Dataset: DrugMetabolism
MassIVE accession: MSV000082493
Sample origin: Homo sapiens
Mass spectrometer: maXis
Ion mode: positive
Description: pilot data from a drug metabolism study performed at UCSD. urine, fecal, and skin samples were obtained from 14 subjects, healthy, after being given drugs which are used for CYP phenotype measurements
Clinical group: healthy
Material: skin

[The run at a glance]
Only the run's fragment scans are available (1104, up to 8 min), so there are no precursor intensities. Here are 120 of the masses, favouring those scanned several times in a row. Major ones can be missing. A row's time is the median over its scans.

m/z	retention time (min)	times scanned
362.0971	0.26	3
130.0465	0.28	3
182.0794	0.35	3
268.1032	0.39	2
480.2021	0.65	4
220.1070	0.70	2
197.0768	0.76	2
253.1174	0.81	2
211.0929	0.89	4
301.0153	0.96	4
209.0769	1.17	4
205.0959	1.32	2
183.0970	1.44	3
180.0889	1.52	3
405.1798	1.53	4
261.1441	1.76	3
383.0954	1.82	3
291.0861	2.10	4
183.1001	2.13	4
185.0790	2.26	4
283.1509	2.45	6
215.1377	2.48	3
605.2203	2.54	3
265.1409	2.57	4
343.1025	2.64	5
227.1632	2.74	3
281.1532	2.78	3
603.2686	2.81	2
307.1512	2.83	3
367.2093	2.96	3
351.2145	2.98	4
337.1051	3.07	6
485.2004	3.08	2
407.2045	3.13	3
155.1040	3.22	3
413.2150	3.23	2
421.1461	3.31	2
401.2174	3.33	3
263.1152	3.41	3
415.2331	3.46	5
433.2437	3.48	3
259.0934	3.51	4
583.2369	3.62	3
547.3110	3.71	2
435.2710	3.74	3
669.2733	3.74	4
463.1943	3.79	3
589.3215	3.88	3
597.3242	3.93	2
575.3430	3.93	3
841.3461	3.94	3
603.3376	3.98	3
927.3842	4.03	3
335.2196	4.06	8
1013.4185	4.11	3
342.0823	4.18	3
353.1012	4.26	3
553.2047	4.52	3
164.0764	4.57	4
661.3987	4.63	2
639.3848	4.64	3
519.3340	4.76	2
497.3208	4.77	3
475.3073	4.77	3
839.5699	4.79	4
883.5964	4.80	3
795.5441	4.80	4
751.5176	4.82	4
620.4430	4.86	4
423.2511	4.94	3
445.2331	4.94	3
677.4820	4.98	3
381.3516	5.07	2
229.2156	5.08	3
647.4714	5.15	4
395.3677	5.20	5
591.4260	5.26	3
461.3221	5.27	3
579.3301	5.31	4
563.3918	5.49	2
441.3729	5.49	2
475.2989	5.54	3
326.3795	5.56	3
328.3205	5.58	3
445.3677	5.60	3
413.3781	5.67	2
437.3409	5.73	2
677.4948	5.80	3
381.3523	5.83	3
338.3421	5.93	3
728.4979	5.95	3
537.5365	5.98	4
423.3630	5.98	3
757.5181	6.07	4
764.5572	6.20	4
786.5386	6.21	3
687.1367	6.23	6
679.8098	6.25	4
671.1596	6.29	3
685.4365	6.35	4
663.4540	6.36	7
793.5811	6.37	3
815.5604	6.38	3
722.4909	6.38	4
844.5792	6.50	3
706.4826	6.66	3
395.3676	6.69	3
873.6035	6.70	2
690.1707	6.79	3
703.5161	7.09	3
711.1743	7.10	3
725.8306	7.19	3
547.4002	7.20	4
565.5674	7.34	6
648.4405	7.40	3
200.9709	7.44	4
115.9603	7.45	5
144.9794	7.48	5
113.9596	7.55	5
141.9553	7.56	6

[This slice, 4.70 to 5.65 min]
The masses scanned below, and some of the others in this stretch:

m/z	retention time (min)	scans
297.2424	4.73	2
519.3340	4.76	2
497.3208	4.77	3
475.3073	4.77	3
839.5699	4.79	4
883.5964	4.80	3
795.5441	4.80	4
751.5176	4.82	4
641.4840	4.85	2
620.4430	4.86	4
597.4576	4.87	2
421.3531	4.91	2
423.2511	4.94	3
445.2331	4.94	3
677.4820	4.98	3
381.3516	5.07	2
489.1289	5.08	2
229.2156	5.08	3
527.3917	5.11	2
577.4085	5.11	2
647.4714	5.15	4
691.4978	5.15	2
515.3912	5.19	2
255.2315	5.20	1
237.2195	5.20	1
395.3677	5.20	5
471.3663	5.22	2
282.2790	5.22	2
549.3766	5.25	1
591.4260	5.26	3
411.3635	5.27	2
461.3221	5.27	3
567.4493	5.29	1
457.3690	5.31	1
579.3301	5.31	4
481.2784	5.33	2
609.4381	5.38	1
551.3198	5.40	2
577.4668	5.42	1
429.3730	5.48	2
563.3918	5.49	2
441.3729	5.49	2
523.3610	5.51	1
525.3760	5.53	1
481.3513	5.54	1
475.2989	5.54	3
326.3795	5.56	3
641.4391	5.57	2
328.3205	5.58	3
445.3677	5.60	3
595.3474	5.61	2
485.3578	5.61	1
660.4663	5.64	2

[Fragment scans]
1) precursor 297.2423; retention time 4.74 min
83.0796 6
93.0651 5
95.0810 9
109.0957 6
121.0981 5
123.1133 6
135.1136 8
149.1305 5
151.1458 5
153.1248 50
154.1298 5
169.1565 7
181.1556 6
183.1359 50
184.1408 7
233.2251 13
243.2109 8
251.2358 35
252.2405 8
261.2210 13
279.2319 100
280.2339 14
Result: Ion C18H33O3+, likely [M+H]+ of C18H32O3; structure open.
Peak formulas, by exact mass: 149.1305 = C11H17+ | 151.1458 = C11H19+ | 169.1565 = C11H21O+ | 183.1359 = C11H19O2+ | 233.2251 = C17H29+ (loss of CH2O2 + H2O) | 243.2109 = C18H27+ (loss of 3 H2O) | 251.2358 = C17H31O+ (loss of CH2O2) | 261.2210 = C18H29O+ (loss of 2 H2O) | 279.2319 = C18H31O2+ (loss of H2O)

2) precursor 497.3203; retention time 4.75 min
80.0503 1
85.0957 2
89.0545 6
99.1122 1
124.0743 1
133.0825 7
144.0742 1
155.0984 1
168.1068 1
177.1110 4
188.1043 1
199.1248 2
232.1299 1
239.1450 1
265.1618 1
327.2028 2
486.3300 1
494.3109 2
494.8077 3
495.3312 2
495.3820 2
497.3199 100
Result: Fragments with one fitting formula: 80.0503 C5H6N+.

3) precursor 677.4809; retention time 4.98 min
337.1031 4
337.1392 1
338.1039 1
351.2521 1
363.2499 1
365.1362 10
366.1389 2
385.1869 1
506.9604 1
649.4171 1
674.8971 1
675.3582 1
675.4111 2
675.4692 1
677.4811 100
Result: Ion formula probably C34H70NaO11+. Another ion of the same compound would help confirm this.

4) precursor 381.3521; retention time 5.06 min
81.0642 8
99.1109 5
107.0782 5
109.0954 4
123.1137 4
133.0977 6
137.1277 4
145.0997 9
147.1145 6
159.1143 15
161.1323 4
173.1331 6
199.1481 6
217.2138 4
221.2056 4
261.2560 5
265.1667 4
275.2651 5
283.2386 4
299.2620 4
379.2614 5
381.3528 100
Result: Ion formula probably C28H45+. A better scan would help confirm this.

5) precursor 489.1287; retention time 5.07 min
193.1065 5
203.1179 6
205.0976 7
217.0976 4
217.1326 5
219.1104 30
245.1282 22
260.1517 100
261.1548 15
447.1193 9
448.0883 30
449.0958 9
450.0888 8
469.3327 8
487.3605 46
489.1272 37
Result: Tentatively C=CCN(CC=C)c1cc(NC(C)=O)c(N=Nc2c(Cl)cc([N+](=O)[O-])cc2[N+](=O)[O-])cc1OC (C21H21ClN6O6, [M+H]+). Class: Benzene and substituted derivatives.
Chance of each structure for C21H21ClN6O6 [M+H]+: C=CCN(CC=C)c1cc(NC(C)=O)c(N=Nc2c(Cl)cc([N+](=O)[O-])cc2[N+](=O)[O-])cc1OC (0.69) | other (0.31)
Peak formulas, by exact mass: 260.1517 = C13H18N5O+ | 447.1193 = C19H20ClN6O5+ (loss of C2H2O) | 449.0958 = C18H18ClN6O6+ (loss of C3H4) | 489.1272 = precursor

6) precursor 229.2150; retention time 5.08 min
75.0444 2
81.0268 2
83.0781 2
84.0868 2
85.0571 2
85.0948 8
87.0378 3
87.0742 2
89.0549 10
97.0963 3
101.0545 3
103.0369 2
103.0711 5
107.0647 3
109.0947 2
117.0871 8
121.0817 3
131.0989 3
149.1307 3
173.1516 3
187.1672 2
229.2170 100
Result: The ion is C14H29O2+. A better scan would help confirm this.

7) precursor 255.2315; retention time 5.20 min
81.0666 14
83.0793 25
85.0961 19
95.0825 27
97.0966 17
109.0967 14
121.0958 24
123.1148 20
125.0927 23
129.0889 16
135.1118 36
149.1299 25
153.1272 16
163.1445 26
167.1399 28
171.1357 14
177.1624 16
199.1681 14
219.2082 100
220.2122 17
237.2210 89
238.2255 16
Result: The ion is C16H31O2+. Much of the strong signal is not assigned to this ion.

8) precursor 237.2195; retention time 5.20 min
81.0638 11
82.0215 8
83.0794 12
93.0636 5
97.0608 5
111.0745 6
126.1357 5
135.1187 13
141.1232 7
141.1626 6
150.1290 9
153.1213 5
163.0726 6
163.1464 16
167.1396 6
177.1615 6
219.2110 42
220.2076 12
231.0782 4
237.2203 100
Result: The ion is C16H29O+. A better scan would help confirm this.

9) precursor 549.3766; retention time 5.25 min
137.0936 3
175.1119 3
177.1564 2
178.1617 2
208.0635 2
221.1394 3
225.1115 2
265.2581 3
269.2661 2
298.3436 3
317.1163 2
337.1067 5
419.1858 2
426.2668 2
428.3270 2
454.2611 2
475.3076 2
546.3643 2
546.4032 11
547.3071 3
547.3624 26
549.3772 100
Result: Ion formula probably C32H53O7+. A better scan would help confirm this.

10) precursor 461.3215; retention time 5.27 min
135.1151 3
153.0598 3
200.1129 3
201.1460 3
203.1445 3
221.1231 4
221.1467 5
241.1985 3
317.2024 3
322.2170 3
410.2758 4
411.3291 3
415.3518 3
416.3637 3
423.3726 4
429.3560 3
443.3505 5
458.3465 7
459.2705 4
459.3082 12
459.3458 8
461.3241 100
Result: Ion formula probably C28H45O5+. A better scan would help confirm this.

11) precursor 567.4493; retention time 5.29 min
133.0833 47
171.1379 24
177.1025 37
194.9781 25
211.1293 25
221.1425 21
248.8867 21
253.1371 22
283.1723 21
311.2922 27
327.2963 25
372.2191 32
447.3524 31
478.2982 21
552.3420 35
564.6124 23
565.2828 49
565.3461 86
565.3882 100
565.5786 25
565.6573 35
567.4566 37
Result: The ion is C30H63O9+. A better scan would help confirm this. Much of the strong signal is not assigned to this ion.

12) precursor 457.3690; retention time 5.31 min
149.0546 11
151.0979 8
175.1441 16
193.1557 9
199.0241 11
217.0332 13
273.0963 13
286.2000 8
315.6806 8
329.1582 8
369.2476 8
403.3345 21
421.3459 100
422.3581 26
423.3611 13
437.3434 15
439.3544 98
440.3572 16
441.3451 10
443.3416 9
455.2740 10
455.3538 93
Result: The ion is C30H49O3+.

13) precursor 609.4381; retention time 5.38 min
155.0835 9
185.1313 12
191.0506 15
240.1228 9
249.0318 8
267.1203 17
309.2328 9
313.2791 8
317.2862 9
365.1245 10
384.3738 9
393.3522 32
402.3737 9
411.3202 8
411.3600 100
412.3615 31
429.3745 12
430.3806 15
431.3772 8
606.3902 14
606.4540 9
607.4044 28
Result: Ion formula probably C35H61O8+.
Chance of each structure for C35H60O8 [M+H]+: C=C(C)C(CC)CCC(C)C1CCC2C3CC(O)C4(O)CC(OC5OC(CO)C(O)C(O)C5O)CCC4(C)C3CCC12C (0.07) | CC(C)=CCCC(C)(OC1OC(CO)C(O)C(O)C1O)C1CCC2(C)C1C(O)CC1C3CCC(O)C(C)(C)C3CCC12C (0.04) | other (0.89)
Peak formulas, by exact mass: 155.0835 = C12H11+ | 185.1313 = C14H17+ | 267.1203 = C14H19O5+ | 411.3600 = C29H47O+ | 429.3745 = C29H49O2+

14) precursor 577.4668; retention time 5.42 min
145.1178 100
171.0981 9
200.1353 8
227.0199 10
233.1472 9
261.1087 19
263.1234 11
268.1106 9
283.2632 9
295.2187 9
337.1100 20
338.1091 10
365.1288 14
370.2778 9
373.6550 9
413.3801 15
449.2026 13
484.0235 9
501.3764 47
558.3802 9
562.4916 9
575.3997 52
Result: Ion formula probably C32H65O8+. Much of the strong signal is not assigned to this ion.

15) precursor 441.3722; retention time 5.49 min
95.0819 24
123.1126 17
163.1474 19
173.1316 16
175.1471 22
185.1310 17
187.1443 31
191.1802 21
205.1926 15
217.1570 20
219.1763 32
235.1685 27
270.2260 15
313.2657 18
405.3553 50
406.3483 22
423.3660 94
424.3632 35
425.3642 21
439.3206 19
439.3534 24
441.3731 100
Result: Ion formula probably C30H49O2+.

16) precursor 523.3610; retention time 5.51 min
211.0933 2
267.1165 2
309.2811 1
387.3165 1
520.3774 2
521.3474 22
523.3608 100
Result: Ion formula probably C28H52NaO7+. A better scan would help confirm this.

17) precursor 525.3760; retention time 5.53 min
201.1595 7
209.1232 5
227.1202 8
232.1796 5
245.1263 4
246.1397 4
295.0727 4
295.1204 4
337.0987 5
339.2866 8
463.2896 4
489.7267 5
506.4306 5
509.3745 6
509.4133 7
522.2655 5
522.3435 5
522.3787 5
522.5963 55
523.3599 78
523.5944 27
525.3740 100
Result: Ion formula probably C28H54NaO7+. A better scan would help confirm this.

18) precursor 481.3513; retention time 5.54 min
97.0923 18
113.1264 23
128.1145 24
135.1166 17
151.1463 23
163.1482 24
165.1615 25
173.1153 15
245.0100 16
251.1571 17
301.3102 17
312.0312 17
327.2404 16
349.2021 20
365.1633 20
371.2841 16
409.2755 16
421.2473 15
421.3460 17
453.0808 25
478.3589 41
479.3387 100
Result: Fragments with one fitting formula: 163.1482 C12H19+, 135.1166 C10H15+.

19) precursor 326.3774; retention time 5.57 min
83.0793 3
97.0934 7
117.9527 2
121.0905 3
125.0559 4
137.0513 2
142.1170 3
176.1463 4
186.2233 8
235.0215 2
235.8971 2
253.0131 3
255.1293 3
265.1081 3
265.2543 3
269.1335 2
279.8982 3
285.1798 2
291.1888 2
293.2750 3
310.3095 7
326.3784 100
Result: The ion is C22H48N+. A better scan would help confirm this.

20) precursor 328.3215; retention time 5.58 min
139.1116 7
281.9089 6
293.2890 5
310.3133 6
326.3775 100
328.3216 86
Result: Ion formula probably C20H42NO2+.

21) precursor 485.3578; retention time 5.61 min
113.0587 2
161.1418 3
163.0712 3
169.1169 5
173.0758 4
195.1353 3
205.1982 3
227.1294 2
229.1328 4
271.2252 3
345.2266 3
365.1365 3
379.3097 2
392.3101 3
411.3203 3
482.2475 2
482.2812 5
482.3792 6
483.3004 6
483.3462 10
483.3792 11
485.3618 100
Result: Ion formula probably C29H50NaO4+. Another ion of the same compound would help confirm this.

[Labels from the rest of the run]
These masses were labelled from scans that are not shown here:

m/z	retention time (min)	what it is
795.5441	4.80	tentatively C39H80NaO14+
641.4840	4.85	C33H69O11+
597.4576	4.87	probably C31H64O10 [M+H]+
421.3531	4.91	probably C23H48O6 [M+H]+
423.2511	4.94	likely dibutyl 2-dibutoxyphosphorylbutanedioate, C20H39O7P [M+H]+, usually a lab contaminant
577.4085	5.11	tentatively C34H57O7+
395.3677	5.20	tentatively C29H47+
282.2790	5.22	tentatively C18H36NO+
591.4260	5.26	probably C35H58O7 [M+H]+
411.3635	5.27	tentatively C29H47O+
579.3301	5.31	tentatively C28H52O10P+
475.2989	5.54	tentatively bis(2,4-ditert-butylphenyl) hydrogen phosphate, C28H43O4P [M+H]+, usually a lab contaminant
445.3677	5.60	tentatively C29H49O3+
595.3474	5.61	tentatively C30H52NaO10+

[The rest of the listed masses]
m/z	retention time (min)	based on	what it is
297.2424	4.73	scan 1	probably C18H32O3 [M+H]+
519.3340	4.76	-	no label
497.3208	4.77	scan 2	no label
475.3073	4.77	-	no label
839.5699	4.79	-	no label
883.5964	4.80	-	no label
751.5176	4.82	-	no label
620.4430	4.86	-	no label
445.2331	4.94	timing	probably [M+Na]+ of the molecule that gives 423.2511 (likely dibutyl 2-dibutoxyphosphorylbutanedioate), usually a lab contaminant
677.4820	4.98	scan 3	tentatively C34H70NaO11+
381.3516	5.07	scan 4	tentatively C28H45+
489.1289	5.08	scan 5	tentatively C=CCN(CC=C)c1cc(NC(C)=O)c(N=Nc2c(Cl)cc([N+](=O)[O-])cc2[N+](=O)[O-])cc1OC, C21H21ClN6O6 [M+H]+, usually a lab contaminant
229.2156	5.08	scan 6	probably C14H29O2+
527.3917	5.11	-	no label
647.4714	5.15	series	likely a PEG-type polymer or detergent, in a series with steps of C2H4O
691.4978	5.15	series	likely a PEG-type polymer or detergent, in a series with steps of C2H4O
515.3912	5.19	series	likely a PEG-type polymer or detergent, in a series with steps of C2H4O
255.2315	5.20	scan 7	probably C16H31O2+ (the spectrum may be mixed)
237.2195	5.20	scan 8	probably C16H29O+
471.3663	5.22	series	likely a PEG-type polymer or detergent, in a series with steps of C2H4O
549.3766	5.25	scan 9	tentatively C32H53O7+
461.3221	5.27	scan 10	tentatively C28H45O5+
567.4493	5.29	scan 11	probably C30H63O9+ (the spectrum may be mixed)
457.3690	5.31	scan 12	probably C30H49O3+
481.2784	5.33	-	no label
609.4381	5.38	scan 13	tentatively C35H61O8+
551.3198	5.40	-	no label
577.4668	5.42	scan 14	tentatively C32H65O8+ (the spectrum may be mixed)
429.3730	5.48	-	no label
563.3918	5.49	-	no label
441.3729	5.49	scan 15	tentatively C30H49O2+
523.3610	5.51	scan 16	tentatively C28H52NaO7+
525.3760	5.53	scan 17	tentatively C28H54NaO7+, in a PEG-type series, so probably a contaminant
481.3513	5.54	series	likely a PEG-type polymer or detergent, in a series with steps of C2H4O
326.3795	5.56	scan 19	probably C22H48N+
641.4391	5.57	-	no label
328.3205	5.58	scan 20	tentatively C20H42NO2+
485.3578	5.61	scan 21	tentatively C29H50NaO4+
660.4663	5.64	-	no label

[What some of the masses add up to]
- At 4.94 min, 2 masses probably come from one molecule, likely dibutyl 2-dibutoxyphosphorylbutanedioate (C20H39O7P), usually a lab contaminant: 423.2511 [M+H]+ and 445.2331 [M+Na]+.